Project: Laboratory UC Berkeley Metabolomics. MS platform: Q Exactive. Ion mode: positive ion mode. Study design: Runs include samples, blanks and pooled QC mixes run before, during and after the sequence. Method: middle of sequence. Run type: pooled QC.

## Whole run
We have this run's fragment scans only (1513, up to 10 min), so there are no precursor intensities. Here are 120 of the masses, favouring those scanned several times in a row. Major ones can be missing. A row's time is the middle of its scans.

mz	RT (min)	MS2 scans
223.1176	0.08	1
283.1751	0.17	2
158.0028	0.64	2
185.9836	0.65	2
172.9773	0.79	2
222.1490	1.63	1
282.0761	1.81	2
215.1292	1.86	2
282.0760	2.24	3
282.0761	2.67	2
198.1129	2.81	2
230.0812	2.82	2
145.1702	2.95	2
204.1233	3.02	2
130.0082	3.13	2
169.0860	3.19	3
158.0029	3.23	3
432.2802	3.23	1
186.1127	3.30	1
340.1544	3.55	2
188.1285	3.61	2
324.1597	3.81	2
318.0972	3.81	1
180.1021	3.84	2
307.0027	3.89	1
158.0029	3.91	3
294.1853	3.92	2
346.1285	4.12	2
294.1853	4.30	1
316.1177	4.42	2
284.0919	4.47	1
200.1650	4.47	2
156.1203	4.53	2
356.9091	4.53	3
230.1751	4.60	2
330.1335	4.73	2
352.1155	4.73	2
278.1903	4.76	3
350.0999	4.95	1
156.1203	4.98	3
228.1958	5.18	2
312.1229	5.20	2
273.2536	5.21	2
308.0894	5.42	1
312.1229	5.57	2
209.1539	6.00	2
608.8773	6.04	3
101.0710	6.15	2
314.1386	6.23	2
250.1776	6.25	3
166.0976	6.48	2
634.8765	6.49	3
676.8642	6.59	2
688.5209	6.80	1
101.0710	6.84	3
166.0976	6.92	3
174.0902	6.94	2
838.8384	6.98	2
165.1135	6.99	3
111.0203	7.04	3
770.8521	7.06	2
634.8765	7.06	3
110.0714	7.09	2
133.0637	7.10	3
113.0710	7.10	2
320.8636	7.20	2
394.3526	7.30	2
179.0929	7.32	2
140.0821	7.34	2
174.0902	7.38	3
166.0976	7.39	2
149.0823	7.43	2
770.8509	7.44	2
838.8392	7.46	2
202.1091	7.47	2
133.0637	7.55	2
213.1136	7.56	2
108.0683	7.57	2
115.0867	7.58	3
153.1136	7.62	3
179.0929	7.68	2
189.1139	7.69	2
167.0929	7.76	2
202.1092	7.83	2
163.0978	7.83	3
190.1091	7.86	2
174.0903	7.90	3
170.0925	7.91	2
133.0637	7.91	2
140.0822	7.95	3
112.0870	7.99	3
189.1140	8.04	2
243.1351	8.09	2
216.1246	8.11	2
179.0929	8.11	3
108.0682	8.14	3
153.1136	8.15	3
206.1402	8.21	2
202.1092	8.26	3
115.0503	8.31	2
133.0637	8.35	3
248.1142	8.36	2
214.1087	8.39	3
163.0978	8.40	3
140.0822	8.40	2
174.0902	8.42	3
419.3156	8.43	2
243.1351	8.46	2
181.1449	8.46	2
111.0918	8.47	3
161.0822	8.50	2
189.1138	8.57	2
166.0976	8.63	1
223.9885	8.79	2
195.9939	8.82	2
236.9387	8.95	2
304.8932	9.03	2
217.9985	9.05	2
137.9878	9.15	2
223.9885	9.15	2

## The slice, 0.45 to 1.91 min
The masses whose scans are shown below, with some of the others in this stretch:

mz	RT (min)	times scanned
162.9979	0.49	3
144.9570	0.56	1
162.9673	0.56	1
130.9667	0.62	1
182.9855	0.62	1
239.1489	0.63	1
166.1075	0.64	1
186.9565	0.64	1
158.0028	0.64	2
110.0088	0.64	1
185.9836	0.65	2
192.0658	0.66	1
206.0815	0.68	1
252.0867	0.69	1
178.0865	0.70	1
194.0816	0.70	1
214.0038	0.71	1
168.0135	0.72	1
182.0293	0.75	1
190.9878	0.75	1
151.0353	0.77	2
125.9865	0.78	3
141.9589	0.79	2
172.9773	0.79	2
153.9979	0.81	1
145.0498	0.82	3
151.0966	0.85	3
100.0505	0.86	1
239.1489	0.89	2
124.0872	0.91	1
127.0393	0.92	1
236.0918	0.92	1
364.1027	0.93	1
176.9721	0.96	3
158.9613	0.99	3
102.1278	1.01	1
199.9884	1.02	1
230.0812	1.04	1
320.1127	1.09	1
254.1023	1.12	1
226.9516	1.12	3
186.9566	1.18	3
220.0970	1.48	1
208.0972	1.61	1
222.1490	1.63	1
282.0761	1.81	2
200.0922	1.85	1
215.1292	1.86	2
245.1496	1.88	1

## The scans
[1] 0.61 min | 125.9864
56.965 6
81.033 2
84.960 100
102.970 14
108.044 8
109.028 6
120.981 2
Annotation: Reads as calcium adduct ion (CaC3H4NO2+).

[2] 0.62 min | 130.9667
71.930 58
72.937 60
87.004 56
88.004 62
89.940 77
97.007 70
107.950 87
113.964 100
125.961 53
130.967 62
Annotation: Reads as iron adduct ion (FeC2H5NO2+).

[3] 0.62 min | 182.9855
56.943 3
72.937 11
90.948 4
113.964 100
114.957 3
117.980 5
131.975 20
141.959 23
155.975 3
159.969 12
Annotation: Reads as inorganic or metal-containing ion.

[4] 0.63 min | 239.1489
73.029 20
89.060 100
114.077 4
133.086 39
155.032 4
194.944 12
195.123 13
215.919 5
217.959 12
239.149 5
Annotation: [M+H]+ of C10H22O6; best candidate, uncertain: pentaethylene glycol, OCCOCCOCCOCCOCCO. Class: Organooxygen compounds.
Assigned peaks:
  73.029 C3H5O2+
  89.060 C4H9O2+
  133.086 C6H13O3+
  195.123 C8H19O5+ (C2H4O lost)
  239.149 C10H23O6+ precursor
Candidates for C10H22O6 [M+H]+, with the chance of each:
  pentaethylene glycol, OCCOCCOCCOCCOCCO: 0.67
  none of these: 0.33

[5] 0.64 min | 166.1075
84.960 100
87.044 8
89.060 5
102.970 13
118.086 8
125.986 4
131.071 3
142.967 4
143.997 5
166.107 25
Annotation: C6H16NO4+; most likely C6H12O4 as [M+NH4]+. No structure assigned. Some main peaks are unassigned, so the spectrum may be mixed.

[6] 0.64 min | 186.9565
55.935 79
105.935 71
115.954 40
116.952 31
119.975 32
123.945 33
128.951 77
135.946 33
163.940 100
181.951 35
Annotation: Reads as inorganic or metal-containing ion.

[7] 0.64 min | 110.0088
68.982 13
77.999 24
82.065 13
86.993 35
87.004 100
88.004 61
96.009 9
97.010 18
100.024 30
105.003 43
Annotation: Reads as magnesium adduct ion (MgC3H4NO2+). This scan alone may not settle the call.

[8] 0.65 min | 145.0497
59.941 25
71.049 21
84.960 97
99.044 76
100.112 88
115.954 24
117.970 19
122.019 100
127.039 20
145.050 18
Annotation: Composition C6H9O4+; not identified further. Some main peaks are unassigned, so the spectrum may be mixed.

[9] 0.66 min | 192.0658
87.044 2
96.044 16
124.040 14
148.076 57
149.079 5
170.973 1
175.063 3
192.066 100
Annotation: Ion formula probably C10H10NO3+. This scan alone may not settle the call.
Assigned peaks:
  87.044 C4H7O2+
  96.044 C5H6NO+ (C5H4O2 lost)
  124.040 C6H6NO2+ (C4H4O lost)
  148.076 C9H10NO+ (CO2 lost)
  192.066 C10H10NO3+ precursor

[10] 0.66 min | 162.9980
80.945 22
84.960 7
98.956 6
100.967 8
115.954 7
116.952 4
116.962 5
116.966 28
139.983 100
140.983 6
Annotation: Reads as inorganic or metal-containing ion.

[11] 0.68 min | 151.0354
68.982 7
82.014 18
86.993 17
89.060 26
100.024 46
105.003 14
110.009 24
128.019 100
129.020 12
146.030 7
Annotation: Reads as magnesium adduct ion (MgC5H7N2O2+).

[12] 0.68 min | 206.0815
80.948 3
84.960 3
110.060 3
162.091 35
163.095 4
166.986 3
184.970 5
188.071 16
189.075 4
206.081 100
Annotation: Ion formula probably C11H12NO3+.
Assigned peaks:
  110.060 C6H8NO+ (C5H4O2 lost)
  162.091 C10H12NO+ (CO2 lost)
  188.071 C11H10NO2+ (H2O lost)
  206.081 C11H12NO3+ precursor

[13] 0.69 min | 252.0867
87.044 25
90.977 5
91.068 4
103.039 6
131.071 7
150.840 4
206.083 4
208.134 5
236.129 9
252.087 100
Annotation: Ion formula probably C12H14NO5+.

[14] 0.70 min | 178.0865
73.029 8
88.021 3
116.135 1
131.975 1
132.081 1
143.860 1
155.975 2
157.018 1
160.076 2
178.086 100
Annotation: Ion formula probably C10H12NO2+. This spectrum alone may not be enough to confirm it.
Assigned peaks:
  73.029 C3H5O2+
  132.081 C9H10N+ (CH2O2 lost)
  160.076 C10H10NO+ (H2O lost)
  178.086 C10H12NO2+ precursor

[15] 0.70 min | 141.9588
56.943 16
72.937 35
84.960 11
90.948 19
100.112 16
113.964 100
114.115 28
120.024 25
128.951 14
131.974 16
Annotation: Reads as inorganic or metal-containing ion.

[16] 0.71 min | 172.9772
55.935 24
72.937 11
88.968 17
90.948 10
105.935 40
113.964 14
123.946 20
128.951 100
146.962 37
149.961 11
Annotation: Reads as inorganic or metal-containing ion.

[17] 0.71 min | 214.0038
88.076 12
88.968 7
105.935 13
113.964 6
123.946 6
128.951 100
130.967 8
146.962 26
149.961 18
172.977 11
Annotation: Reads as inorganic or metal-containing ion.

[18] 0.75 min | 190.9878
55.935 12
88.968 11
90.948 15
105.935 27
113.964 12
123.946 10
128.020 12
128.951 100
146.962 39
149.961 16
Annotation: Reads as inorganic or metal-containing ion.

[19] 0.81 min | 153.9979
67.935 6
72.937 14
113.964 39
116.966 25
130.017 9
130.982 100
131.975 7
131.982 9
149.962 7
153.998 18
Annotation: Reads as inorganic or metal-containing ion.

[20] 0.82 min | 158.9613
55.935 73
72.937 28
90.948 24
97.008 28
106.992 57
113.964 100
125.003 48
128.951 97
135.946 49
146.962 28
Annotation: Reads as salt cluster ion.

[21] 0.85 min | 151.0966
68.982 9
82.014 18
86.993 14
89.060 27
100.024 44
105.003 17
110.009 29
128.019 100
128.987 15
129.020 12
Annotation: Composition C6H15O4+; not identified further. Some main peaks are unassigned, so the spectrum may be mixed.

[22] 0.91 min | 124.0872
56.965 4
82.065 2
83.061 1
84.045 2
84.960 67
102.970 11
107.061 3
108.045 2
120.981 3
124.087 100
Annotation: Ion formula probably C6H10N3+. This spectrum alone may not be enough to confirm it.

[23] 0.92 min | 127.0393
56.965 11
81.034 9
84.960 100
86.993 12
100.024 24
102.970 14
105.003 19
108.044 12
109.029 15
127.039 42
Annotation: Composition C6H7O3+; not identified further. This scan alone may not settle the call. Some main peaks are unassigned, so the spectrum may be mixed.

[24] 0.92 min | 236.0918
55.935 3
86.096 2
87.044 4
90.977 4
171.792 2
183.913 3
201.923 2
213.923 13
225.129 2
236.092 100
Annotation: Ion formula probably C12H14NO4+. This ion alone may not settle the call.

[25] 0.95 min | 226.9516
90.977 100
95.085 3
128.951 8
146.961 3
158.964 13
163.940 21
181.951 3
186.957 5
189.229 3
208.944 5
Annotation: Reads as salt cluster ion.

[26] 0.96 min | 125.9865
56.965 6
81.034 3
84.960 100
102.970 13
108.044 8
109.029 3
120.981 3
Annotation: Reads as calcium adduct ion (CaC3H4NO2+).

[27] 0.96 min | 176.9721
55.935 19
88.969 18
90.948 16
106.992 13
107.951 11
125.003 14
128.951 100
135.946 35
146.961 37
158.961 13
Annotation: Reads as inorganic or metal-containing ion.

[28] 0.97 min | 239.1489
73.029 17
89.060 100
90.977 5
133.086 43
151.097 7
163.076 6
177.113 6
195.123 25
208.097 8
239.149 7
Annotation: [M+H]+ of C10H22O6; best candidate, uncertain: pentaethylene glycol, OCCOCCOCCOCCOCCO. Class: Organooxygen compounds.
Assigned peaks:
  73.029 C3H5O2+
  89.060 C4H9O2+
  133.086 C6H13O3+
  151.097 C6H15O4+ (C4H8O2 lost)
  177.113 C8H17O4+ (C2H6O2 lost)
  195.123 C8H19O5+ (C2H4O lost)
  239.149 C10H23O6+ precursor
Candidates for C10H22O6 [M+H]+, with the chance of each:
  pentaethylene glycol, OCCOCCOCCOCCOCCO: 0.67
  none of these: 0.33

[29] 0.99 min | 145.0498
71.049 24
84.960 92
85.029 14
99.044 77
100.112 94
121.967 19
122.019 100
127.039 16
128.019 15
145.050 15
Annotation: Composition C6H9O4+; not identified further. Some main peaks are unassigned, so the spectrum may be mixed.

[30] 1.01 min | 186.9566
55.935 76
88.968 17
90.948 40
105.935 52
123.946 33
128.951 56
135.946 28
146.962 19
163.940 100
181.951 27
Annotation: Reads as inorganic or metal-containing ion.

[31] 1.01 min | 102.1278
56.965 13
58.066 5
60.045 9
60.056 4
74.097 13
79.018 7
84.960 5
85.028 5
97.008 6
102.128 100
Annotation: Ion formula probably C6H16N+.

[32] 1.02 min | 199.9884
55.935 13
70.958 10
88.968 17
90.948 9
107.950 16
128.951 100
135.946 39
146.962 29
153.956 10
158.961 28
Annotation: Reads as inorganic or metal-containing ion.

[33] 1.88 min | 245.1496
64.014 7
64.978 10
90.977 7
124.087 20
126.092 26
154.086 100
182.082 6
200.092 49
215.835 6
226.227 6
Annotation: Ion formula probably C11H21N2O4+. This spectrum alone may not be enough to confirm it.
Assigned peaks:
  126.092 C7H12NO+
  154.086 C8H12NO2+ (C3H9NO2 lost)
  182.082 C9H12NO3+
  200.092 C9H14NO4+ (C2H7N lost)

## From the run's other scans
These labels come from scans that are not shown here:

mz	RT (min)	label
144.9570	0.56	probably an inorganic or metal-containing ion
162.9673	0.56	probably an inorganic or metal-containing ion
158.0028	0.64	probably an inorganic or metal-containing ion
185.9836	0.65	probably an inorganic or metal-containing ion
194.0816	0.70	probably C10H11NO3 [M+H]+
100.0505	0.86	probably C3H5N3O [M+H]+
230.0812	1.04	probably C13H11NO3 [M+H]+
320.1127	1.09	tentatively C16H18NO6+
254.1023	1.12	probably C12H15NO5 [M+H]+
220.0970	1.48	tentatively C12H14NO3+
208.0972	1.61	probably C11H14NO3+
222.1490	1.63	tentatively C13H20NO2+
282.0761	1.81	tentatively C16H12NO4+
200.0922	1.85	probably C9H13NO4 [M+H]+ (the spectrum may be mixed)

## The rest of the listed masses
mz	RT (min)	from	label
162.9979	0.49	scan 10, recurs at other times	probably an inorganic or metal-containing ion (perhaps background, or a peak's tail)
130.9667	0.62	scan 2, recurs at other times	probably an iron adduct ion (perhaps background, or a peak's tail)
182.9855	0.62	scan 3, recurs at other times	probably an inorganic or metal-containing ion (perhaps background, or a peak's tail)
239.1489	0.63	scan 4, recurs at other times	tentatively pentaethylene glycol, C10H22O6 [M+H]+, usually a lab contaminant (perhaps background, or a peak's tail)
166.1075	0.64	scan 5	probably C6H12O4 [M+NH4]+ (the spectrum may be mixed)
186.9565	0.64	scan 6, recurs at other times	probably an inorganic or metal-containing ion (perhaps background, or a peak's tail)
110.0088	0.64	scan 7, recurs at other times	probably a magnesium adduct ion (perhaps background, or a peak's tail)
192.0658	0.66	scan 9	tentatively C10H10NO3+
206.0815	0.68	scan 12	tentatively C11H12NO3+
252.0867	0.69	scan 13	tentatively C12H14NO5+
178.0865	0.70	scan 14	tentatively C10H12NO2+
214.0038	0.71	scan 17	probably an inorganic or metal-containing ion
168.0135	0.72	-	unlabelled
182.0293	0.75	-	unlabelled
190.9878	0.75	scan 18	probably an inorganic or metal-containing ion
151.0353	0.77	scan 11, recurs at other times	probably a magnesium adduct ion (perhaps background, or a peak's tail)
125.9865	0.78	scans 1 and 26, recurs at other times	probably a calcium adduct ion (perhaps background, or a peak's tail)
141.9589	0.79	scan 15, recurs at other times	probably an inorganic or metal-containing ion (perhaps background, or a peak's tail)
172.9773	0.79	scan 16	probably an inorganic or metal-containing ion
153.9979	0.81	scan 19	probably an inorganic or metal-containing ion
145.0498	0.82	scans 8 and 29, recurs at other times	probably C6H9O4+ (the spectrum may be mixed) (perhaps background, or a peak's tail)
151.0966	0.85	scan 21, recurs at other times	probably C6H15O4+ (the spectrum may be mixed) (perhaps background, or a peak's tail)
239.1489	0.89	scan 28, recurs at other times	tentatively pentaethylene glycol, C10H22O6 [M+H]+, usually a lab contaminant (perhaps background, or a peak's tail)
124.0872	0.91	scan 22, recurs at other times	tentatively C6H10N3+ (perhaps background, or a peak's tail)
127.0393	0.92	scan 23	probably C6H7O3+ (the spectrum may be mixed)
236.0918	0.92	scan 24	tentatively C12H14NO4+
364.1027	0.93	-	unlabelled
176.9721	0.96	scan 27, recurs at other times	probably an inorganic or metal-containing ion (perhaps background, or a peak's tail)
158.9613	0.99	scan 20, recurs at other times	probably a salt cluster ion (perhaps background, or a peak's tail)
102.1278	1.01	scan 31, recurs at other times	tentatively C6H16N+ (perhaps background, or a peak's tail)
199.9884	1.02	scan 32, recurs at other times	probably an inorganic or metal-containing ion (perhaps background, or a peak's tail)
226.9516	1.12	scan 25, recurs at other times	probably a salt cluster ion (perhaps background, or a peak's tail)
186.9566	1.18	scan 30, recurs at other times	probably an inorganic or metal-containing ion (perhaps background, or a peak's tail)
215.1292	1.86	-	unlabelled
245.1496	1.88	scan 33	tentatively C11H21N2O4+